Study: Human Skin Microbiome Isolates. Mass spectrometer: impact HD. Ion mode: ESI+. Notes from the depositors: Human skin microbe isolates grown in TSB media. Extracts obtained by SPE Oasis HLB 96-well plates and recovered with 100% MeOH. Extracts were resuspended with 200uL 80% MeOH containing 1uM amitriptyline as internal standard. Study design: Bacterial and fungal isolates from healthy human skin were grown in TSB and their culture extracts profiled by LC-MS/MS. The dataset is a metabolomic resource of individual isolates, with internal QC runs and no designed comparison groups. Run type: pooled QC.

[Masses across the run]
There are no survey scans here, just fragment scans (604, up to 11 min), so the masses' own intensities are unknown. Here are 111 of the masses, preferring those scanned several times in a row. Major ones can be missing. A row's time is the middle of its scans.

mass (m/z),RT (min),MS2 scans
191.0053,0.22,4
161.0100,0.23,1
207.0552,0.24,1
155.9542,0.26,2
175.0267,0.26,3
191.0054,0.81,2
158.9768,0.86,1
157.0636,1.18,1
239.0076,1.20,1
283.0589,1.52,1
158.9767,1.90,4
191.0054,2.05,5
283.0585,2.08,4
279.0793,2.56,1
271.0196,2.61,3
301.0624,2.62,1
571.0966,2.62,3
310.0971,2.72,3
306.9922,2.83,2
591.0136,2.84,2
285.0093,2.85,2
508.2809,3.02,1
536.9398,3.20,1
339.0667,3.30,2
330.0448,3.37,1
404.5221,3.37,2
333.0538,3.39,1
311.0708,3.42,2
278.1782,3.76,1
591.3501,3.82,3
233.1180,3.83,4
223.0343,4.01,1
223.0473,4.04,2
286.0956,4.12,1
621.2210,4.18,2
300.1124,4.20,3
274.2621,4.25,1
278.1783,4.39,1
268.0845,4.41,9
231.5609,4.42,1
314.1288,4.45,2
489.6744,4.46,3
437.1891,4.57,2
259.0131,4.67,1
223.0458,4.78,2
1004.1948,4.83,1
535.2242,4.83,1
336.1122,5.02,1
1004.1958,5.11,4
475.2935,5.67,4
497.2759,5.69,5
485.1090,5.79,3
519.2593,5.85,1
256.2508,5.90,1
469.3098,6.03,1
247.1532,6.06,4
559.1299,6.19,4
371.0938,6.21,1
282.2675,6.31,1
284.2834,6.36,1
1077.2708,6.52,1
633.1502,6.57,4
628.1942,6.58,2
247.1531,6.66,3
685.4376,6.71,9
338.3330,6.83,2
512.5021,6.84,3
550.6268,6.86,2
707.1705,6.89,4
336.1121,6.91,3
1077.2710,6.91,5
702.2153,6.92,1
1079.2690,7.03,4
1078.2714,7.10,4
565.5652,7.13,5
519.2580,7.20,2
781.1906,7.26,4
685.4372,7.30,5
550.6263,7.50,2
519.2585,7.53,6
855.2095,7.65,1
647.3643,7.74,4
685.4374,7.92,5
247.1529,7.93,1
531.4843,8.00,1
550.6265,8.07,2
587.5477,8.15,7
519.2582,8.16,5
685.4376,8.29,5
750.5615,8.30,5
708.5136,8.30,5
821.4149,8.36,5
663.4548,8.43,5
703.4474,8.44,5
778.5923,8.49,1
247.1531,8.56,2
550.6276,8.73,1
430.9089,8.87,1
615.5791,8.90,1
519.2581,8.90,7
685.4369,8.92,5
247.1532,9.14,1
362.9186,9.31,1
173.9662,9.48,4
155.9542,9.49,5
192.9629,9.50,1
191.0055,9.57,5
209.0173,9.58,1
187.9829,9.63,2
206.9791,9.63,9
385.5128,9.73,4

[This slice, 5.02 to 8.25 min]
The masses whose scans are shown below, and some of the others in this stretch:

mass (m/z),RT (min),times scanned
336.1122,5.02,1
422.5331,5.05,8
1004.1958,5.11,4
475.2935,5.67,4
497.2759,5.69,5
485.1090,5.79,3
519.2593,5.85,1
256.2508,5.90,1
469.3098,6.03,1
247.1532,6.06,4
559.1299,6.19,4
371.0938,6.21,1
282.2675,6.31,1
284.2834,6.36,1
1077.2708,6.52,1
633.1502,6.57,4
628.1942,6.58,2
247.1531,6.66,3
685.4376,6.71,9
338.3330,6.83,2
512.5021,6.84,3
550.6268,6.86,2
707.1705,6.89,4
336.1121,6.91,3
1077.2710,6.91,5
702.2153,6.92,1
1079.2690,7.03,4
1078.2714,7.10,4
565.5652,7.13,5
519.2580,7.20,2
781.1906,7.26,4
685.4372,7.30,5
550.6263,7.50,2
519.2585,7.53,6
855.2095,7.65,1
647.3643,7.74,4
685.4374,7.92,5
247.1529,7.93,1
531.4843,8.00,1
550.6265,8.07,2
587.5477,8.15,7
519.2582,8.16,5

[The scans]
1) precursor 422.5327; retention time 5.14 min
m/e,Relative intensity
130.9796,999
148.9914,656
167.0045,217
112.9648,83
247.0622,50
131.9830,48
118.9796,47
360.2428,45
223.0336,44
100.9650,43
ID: Reads as inorganic or metal-containing ion.

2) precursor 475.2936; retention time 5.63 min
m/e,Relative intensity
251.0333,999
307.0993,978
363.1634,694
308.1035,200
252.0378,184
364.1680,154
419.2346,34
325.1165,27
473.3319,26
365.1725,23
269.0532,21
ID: Ion formula probably C26H35N8O+. This ion alone may not settle the call. Some main peaks are unassigned, so the spectrum may be mixed.

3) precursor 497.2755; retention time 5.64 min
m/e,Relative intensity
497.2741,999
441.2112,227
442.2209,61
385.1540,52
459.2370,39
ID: Ion formula probably C26H34N8NaO+. This scan alone may not settle the call.
Peaks: 441.2112 C22H26N8NaO+ (C4H8 lost); 442.2209 C22H27N8NaO+•; 497.2741 precursor

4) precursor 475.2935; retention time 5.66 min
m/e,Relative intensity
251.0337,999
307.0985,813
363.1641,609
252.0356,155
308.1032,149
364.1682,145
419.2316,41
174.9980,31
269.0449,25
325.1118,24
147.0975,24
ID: Ion formula probably C26H35N8O+. This ion alone may not settle the call.

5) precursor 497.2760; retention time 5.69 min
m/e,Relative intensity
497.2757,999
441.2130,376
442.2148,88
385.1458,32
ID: Ion formula probably C26H34N8NaO+. This scan alone may not settle the call.
Peaks: 441.2130 C22H26N8NaO+ (C4H8 lost); 497.2757 precursor

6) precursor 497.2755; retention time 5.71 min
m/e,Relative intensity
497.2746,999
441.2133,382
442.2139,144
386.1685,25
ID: Ion formula probably C26H34N8NaO+.
Peaks: 441.2133 C22H26N8NaO+ (C4H8 lost); 497.2746 precursor
Ranked candidates for C26H34N8O [M+Na]+: Lerociclib, CC(C)N1CCN(c2ccc(Nc3ncc4cc5n(c4n3)C3(CCCCC3)CNC5=O)nc2)CC1 10%; other 90%

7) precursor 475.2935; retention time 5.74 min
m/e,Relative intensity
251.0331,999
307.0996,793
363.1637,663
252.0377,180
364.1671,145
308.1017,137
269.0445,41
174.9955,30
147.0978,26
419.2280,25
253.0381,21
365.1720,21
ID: Ion formula probably C26H35N8O+. This ion alone may not settle the call. Some main peaks are unassigned, so the spectrum may be mixed.

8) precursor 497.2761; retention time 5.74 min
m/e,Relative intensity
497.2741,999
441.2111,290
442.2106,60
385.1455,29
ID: Ion formula probably C26H34N8NaO+. This scan alone may not settle the call.
Peaks: 441.2111 C22H26N8NaO+ (C4H8 lost); 497.2741 precursor

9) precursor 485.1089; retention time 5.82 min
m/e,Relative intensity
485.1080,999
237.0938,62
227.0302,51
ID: Reads as siloxane background ion. This scan alone may not settle the call.

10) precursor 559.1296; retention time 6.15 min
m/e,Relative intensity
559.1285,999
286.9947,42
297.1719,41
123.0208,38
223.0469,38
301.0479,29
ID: Ion formula probably C26H25ClN6NaO3S+. This scan alone may not settle the call.
Peaks: 286.9947 C10H5ClN4NaO3+; 297.1719 C17H21N4O+; 559.1285 precursor
Ranked candidates for C26H25ClN6O3S [M+Na]+: N#CCCN(C1CCCC1)S(=O)(=O)c1ccc(Nc2ncc3c(n2)-c2ccc(Cl)cc2NC(=O)C3)cc1 8%; [C-]#[N+]CCN(C1CCCC1)S(=O)(=O)c1ccc(Nc2ncc3c(n2)-c2ccc(Cl)cc2NC(=O)C3)cc1 3%; other 89%

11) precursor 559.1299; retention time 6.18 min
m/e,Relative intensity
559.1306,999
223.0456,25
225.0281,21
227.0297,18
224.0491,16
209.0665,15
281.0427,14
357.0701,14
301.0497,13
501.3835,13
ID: Ion formula probably C26H25ClN6NaO3S+. This scan alone may not settle the call.
Peaks: 209.0665 C8H9N4O3+; 559.1306 precursor
Ranked candidates for C26H25ClN6O3S [M+Na]+: N#CCCN(C1CCCC1)S(=O)(=O)c1ccc(Nc2ncc3c(n2)-c2ccc(Cl)cc2NC(=O)C3)cc1 8%; [C-]#[N+]CCN(C1CCCC1)S(=O)(=O)c1ccc(Nc2ncc3c(n2)-c2ccc(Cl)cc2NC(=O)C3)cc1 3%; other 89%

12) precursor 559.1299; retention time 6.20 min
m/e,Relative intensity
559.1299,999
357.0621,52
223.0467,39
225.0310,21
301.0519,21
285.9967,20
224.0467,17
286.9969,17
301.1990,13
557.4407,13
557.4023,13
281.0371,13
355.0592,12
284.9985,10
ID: Ion formula probably C26H25ClN6NaO3S+. This scan alone may not settle the call.
Peaks: 223.0467 C6H9ClN6Na+; 357.0621 C17H11ClN6Na+; 559.1299 precursor
Ranked candidates for C26H25ClN6O3S [M+Na]+: N#CCCN(C1CCCC1)S(=O)(=O)c1ccc(Nc2ncc3c(n2)-c2ccc(Cl)cc2NC(=O)C3)cc1 8%; [C-]#[N+]CCN(C1CCCC1)S(=O)(=O)c1ccc(Nc2ncc3c(n2)-c2ccc(Cl)cc2NC(=O)C3)cc1 3%; other 89%

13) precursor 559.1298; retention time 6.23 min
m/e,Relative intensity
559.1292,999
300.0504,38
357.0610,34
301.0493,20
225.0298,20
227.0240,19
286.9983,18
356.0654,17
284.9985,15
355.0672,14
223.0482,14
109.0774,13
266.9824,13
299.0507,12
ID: Ion formula probably C26H25ClN6NaO3S+. This scan alone may not settle the call.
Peaks: 223.0482 C11H8N2NaO2+; 300.0504 C13H12ClN3NaO2+; 559.1292 precursor
Ranked candidates for C26H25ClN6O3S [M+Na]+: N#CCCN(C1CCCC1)S(=O)(=O)c1ccc(Nc2ncc3c(n2)-c2ccc(Cl)cc2NC(=O)C3)cc1 8%; [C-]#[N+]CCN(C1CCCC1)S(=O)(=O)c1ccc(Nc2ncc3c(n2)-c2ccc(Cl)cc2NC(=O)C3)cc1 3%; other 89%

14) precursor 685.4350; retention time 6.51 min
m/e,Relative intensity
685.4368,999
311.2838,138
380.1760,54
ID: [M+Na]+ of C42H63O4P; best candidate, uncertain: Tris(2,4-di-tert-butylphenyl)phosphate, CC(C)(C)c1ccc(OP(=O)(Oc2ccc(C(C)(C)C)cc2C(C)(C)C)Oc2ccc(C(C)(C)C)cc2C(C)(C)C)c(C(C)(C)C)c1. Class: Organic phosphoric acids and derivatives. This ion alone may not settle the call.

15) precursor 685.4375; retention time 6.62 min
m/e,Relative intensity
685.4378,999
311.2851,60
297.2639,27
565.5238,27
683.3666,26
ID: Ion formula probably C42H63NaO4P+. This scan alone may not settle the call.

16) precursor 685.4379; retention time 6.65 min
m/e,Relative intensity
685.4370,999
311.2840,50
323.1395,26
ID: Ion formula probably C42H63NaO4P+. This scan alone may not settle the call.
Peaks: 323.1395 C22H20NaO+; 685.4370 precursor

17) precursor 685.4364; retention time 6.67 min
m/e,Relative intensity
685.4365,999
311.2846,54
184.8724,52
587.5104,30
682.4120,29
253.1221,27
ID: Ion formula probably C42H63NaO4P+. This scan alone may not settle the call.

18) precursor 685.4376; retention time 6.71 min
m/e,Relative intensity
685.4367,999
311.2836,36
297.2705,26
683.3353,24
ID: Ion formula probably C42H63NaO4P+. This scan alone may not settle the call.

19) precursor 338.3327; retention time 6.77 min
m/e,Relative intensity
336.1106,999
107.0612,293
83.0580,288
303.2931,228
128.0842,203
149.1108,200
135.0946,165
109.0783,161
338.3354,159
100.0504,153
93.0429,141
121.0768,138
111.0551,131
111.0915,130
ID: No formula scored well. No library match.

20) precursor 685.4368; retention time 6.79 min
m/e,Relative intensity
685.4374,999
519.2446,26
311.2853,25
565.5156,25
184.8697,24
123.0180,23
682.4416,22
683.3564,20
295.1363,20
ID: Ion formula C42H63NaO4P+; adduct and structure open. This ion alone may not settle the call.

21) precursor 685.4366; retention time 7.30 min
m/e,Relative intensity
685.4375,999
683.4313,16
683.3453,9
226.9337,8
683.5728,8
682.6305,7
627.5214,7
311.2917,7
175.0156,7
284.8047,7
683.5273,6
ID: Ion formula probably C37H67O7P2+. This scan alone may not settle the call.

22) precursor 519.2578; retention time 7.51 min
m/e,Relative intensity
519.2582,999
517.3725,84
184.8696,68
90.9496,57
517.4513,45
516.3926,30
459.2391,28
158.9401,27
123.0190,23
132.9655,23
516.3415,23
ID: Ion formula probably C26H40NaO9+.

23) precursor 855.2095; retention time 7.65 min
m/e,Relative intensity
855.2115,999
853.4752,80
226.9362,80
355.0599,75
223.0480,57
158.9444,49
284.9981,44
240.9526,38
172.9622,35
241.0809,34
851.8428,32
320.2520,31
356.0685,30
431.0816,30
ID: Ion formula probably C42H40NaO18+. This scan alone may not settle the call.

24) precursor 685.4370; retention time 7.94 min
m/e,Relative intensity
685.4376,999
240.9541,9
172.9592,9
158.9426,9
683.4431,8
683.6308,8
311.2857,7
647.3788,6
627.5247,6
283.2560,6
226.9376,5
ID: Ion formula C42H63NaO4P+; adduct and structure open. This ion alone may not settle the call.

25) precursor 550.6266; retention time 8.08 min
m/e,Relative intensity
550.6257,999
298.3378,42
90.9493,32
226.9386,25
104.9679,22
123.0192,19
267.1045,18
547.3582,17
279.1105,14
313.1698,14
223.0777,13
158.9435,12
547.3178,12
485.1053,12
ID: Reads as inorganic or metal-containing ion. This scan alone may not settle the call.

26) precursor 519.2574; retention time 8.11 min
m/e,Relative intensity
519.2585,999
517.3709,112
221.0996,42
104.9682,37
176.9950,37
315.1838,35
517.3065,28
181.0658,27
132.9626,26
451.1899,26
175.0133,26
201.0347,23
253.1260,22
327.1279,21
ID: Ion formula probably C27H34F3N4O3+. This scan alone may not settle the call.

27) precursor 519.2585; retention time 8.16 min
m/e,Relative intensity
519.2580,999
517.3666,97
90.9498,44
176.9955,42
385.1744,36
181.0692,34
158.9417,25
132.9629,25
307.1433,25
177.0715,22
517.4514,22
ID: Ion formula probably C27H34F3N4O3+. This scan alone may not settle the call.

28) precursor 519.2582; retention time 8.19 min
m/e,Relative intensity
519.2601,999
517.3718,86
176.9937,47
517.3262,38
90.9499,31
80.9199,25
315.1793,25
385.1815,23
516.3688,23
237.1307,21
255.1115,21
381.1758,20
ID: Ion formula probably C27H34F3N4O3+. This scan alone may not settle the call.

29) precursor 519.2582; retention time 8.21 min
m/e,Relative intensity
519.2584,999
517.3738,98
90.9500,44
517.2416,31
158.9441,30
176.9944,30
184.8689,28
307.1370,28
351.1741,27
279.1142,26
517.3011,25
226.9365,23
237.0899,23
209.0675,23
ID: Ion formula probably C27H34F3N4O3+.

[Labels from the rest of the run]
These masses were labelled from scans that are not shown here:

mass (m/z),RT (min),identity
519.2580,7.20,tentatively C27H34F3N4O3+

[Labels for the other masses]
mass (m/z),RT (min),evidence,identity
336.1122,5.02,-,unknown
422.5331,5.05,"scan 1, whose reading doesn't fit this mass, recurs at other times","unknown (perhaps background, or a peak's tail)"
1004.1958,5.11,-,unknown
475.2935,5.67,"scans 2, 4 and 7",tentatively C26H35N8O+ (the spectrum may be mixed)
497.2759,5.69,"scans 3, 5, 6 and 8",tentatively C26H34N8NaO+
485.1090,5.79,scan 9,probably a siloxane background ion
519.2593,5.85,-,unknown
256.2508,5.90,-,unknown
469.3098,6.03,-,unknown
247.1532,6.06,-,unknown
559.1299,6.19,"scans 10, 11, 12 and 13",tentatively C26H25ClN6NaO3S+
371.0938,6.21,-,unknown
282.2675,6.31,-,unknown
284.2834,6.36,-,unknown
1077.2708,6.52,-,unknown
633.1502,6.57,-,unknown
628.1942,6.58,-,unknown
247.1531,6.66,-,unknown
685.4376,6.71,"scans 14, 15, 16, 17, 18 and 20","tentatively Tris(2,4-di-tert-butylphenyl)phosphate, C42H63O4P [M+Na]+, usually a lab contaminant"
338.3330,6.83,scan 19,unknown
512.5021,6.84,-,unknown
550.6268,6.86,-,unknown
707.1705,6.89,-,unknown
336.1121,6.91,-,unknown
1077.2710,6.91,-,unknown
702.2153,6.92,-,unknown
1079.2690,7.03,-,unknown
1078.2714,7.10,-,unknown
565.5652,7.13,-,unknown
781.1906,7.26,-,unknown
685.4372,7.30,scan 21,tentatively C37H67O7P2+
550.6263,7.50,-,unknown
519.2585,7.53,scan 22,tentatively C26H40NaO9+
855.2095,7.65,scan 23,tentatively C42H40NaO18+
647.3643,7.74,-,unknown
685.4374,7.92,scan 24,probably C42H63NaO4P+
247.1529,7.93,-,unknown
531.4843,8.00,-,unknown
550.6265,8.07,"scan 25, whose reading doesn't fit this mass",unknown
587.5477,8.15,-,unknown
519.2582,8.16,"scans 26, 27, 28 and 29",tentatively C27H34F3N4O3+